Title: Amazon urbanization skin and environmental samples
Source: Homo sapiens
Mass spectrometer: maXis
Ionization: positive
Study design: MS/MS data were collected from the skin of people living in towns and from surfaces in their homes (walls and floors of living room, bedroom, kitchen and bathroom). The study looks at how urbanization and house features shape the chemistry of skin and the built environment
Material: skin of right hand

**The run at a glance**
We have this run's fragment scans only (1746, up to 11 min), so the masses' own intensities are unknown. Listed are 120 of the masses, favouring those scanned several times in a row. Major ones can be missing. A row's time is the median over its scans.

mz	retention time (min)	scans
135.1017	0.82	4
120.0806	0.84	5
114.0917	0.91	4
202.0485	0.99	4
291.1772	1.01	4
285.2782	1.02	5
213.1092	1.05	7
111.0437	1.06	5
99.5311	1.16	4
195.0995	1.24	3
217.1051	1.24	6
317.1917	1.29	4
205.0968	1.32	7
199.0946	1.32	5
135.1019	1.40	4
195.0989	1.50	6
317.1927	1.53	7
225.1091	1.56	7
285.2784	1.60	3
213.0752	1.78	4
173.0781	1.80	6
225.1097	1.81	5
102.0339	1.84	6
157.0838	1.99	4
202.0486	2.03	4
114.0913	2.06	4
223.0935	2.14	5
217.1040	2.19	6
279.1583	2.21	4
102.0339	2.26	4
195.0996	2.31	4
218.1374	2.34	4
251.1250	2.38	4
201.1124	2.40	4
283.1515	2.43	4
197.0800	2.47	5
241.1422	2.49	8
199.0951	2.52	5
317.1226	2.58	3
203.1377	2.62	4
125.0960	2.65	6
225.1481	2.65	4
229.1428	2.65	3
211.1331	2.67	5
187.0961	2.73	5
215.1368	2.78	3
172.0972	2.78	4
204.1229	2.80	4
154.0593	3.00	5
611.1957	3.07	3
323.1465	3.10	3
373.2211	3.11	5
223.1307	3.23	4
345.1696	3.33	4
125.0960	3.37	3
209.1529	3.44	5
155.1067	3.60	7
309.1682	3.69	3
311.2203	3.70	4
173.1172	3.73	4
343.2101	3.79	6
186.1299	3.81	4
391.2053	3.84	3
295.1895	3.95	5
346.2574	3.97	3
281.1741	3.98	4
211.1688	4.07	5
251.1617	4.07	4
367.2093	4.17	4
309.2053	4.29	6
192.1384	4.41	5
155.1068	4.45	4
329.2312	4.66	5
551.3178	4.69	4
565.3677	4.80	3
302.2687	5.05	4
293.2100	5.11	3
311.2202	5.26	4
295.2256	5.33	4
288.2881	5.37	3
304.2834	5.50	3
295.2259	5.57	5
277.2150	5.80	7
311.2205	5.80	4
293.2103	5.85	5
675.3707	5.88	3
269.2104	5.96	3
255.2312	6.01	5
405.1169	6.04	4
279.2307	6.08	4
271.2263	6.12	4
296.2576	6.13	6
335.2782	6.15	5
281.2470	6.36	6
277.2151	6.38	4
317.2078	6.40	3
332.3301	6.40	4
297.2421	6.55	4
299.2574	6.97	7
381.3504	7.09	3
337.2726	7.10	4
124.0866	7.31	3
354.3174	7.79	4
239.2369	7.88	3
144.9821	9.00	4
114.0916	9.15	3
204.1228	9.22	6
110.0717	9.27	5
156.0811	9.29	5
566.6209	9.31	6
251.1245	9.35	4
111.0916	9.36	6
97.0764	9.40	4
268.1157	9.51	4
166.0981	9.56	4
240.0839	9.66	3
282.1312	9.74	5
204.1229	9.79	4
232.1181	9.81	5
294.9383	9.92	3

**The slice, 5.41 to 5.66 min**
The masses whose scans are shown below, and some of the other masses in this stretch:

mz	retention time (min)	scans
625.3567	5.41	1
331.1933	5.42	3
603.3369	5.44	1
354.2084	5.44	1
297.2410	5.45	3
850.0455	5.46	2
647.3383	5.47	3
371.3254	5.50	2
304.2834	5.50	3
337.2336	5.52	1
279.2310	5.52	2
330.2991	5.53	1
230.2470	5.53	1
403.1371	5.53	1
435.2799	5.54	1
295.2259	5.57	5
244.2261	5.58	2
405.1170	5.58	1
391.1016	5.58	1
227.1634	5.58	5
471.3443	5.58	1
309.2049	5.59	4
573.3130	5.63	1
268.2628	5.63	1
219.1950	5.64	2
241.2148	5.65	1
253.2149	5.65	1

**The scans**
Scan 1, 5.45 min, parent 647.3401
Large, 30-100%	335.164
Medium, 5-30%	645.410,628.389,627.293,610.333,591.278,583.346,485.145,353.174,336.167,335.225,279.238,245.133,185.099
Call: Tentative composition C34H56NaO6S2+. This ion alone may not settle the call.
Annotated peaks: 185.099 C10H17OS+; 335.225 C17H35O4S+; 591.278 C30H48NaO6S2+ (loss of C4H8)

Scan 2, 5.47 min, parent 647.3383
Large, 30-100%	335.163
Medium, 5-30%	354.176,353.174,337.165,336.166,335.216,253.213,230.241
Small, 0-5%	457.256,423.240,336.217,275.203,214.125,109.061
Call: Tentative composition C34H56NaO6S2+. This ion alone may not settle the call.
Annotated peaks: 109.061 C5H10NaO+; 253.213 C14H30NaO2+; 423.240 C24H39O2S2+

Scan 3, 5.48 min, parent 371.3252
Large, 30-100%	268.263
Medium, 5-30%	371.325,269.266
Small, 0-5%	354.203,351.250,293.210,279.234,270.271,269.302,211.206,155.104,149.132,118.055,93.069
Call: Tentative composition C21H43N2O3+. This scan alone may not settle the call.
Annotated peaks: 149.132 C11H17+; 268.263 C17H34NO+ (loss of C4H9NO2); 371.325 precursor

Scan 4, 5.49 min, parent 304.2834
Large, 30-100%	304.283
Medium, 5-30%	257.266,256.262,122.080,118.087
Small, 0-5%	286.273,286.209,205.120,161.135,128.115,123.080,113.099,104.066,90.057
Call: Precursor loses H2O to 286.273. Fragments with one fitting formula: 122.080 C4H12NO3+. Candidate ion formulas, none certain: C17H38NO3+ 0.40. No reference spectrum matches.

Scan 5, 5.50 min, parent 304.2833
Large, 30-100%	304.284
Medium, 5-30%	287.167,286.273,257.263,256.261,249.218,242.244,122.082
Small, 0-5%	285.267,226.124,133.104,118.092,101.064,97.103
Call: Precursor loses H2O to 286.273. Fragments with one fitting formula: 122.082 C4H12NO3+. No confident formula. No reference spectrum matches.

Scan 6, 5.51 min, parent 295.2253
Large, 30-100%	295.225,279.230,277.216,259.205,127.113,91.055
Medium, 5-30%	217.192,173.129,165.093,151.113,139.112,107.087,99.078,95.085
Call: Tentative composition C18H31O3+. This scan alone may not settle the call.

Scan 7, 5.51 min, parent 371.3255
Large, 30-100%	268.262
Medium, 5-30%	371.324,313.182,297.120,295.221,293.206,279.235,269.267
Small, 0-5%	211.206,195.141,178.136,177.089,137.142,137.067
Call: Tentative composition C21H43N2O3+.
Annotated peaks: 211.206 C14H27O+ (loss of C7H16N2O2); 268.262 C17H34NO+ (loss of C4H9NO2); 371.324 precursor

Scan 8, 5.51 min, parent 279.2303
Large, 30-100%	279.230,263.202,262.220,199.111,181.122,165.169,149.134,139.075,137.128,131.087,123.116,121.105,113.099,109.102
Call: Tentative composition C18H31O2+. This scan alone may not settle the call. Much of the strong signal is not assigned to this ion.

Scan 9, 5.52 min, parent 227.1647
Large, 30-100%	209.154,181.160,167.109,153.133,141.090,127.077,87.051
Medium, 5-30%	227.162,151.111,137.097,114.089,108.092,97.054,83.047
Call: Ion formula C13H23O3+; adduct and structure open.

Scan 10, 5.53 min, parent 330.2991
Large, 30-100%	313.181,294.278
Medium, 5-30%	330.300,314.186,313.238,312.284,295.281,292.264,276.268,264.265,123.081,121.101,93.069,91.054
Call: Tentative composition C19H40NO3+.

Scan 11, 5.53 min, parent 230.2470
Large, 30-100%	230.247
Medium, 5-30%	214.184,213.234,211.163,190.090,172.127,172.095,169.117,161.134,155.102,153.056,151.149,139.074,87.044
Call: No confident formula. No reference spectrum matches.

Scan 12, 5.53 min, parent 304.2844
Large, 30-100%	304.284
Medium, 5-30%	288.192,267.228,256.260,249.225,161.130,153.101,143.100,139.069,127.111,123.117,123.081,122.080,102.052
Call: Tentative composition C17H38NO3+. This spectrum alone may not be enough to confirm it. Much of the strong signal is not assigned to this ion.

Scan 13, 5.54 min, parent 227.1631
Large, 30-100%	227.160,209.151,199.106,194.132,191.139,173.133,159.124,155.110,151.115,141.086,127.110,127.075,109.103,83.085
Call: Fragments with one fitting formula: 83.085 C6H11+. No confident formula. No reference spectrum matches.

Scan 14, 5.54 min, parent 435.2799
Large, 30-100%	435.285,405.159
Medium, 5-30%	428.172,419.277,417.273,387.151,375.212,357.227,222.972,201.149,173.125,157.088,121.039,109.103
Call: No confident formula. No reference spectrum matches.

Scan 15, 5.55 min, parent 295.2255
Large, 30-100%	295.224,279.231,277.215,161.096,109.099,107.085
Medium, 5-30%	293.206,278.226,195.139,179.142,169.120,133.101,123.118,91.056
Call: Precursor loses H2O to 277.215. Fragments with one fitting formula: 133.101 C10H13+. No confident formula. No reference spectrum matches.

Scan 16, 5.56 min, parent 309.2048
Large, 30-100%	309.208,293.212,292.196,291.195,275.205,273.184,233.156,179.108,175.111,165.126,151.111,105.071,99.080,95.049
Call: Tentative composition C18H29O4+.

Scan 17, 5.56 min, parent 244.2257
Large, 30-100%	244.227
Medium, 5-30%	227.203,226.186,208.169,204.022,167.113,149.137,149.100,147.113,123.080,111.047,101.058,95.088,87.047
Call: Tentative composition C14H30NO2+. This spectrum alone may not be enough to confirm it. Much of the strong signal is not assigned to this ion.

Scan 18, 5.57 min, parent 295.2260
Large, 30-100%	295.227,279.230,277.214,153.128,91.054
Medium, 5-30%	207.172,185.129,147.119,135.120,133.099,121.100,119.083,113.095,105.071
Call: Tentative composition C18H31O3+.

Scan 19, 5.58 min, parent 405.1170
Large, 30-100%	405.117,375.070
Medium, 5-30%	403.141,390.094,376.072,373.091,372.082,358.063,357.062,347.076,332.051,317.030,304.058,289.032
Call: Ion C20H21O9+, likely [M+H]+ of C20H20O9; structure open.
Annotated peaks: 289.032 C14H9O7+ (loss of C6H12O2); 304.058 C15H12O7+•; 317.030 C15H9O8+ (loss of C5H12O); 332.051 C16H12O8+•; 347.076 C17H15O8+ (loss of C3H6O); 357.062 C18H13O8+; 372.082 C19H16O8+•; 373.091 C19H17O8+ (loss of CH4O); 375.070 C18H15O9+ (loss of C2H6); 390.094 C19H18O9+•; 405.117 precursor

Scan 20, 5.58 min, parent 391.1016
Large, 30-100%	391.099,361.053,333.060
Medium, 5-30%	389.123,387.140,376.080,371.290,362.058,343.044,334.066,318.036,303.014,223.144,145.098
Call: Tentative composition C19H19O9+.

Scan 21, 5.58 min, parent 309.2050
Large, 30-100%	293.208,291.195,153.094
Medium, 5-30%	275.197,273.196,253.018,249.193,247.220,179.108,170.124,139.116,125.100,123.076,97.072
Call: Tentative composition C18H29O4+. This scan alone may not settle the call. Much of the strong signal is not assigned to this ion.

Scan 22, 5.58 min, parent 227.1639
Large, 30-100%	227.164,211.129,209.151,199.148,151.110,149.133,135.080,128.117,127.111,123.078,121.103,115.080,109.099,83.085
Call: Ion formula C13H23O3+; adduct and structure open. Much of the strong signal is not assigned to this ion.

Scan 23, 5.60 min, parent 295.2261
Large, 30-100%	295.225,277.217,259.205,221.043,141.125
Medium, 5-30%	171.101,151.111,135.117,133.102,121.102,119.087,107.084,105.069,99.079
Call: Ion formula C18H31O3+; adduct and structure open.

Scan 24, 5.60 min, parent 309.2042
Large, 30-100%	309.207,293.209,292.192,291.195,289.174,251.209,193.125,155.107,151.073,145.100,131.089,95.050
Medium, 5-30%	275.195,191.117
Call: Tentative composition C18H29O4+. This scan alone may not settle the call. Much of the strong signal is not assigned to this ion.

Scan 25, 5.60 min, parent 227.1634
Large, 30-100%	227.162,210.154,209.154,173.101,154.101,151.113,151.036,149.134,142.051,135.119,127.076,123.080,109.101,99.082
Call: Precursor loses H2O to 209.154. Fragments with one fitting formula: 151.113 C10H15O+, 99.082 C6H11O+. No confident formula. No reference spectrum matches.

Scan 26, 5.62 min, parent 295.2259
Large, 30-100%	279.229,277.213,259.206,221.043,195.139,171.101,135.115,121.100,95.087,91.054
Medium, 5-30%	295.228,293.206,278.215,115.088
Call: Ion formula C18H31O3+; adduct and structure open. This scan alone may not settle the call. Much of the strong signal is not assigned to this ion.

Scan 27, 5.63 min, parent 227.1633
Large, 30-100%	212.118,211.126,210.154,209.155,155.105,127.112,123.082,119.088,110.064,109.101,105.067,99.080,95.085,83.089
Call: Tentative composition C13H23O3+. Much of the strong signal is not assigned to this ion.

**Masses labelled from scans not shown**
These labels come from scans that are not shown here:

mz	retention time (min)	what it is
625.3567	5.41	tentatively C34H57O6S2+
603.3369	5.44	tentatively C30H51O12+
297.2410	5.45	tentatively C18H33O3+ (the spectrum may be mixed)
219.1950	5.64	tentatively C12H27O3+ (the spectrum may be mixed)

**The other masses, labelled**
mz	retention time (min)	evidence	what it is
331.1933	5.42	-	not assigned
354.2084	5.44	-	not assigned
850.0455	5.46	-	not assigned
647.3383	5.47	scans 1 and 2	tentatively C34H56NaO6S2+
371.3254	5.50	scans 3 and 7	tentatively C21H43N2O3+
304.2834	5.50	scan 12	tentatively C17H38NO3+ (the spectrum may be mixed)
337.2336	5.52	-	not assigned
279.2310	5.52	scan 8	tentatively C18H31O2+ (the spectrum may be mixed)
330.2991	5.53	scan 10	tentatively C19H40NO3+
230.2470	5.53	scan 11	not assigned
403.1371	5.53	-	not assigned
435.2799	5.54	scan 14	not assigned
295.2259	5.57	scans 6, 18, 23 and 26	tentatively C18H31O3+
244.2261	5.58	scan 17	tentatively C14H30NO2+ (the spectrum may be mixed)
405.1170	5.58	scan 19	probably C20H20O9 [M+H]+
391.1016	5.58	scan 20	tentatively C19H19O9+
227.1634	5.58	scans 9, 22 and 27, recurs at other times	probably C13H23O3+ (perhaps background, or a peak's tail)
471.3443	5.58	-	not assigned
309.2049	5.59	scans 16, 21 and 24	tentatively C18H29O4+
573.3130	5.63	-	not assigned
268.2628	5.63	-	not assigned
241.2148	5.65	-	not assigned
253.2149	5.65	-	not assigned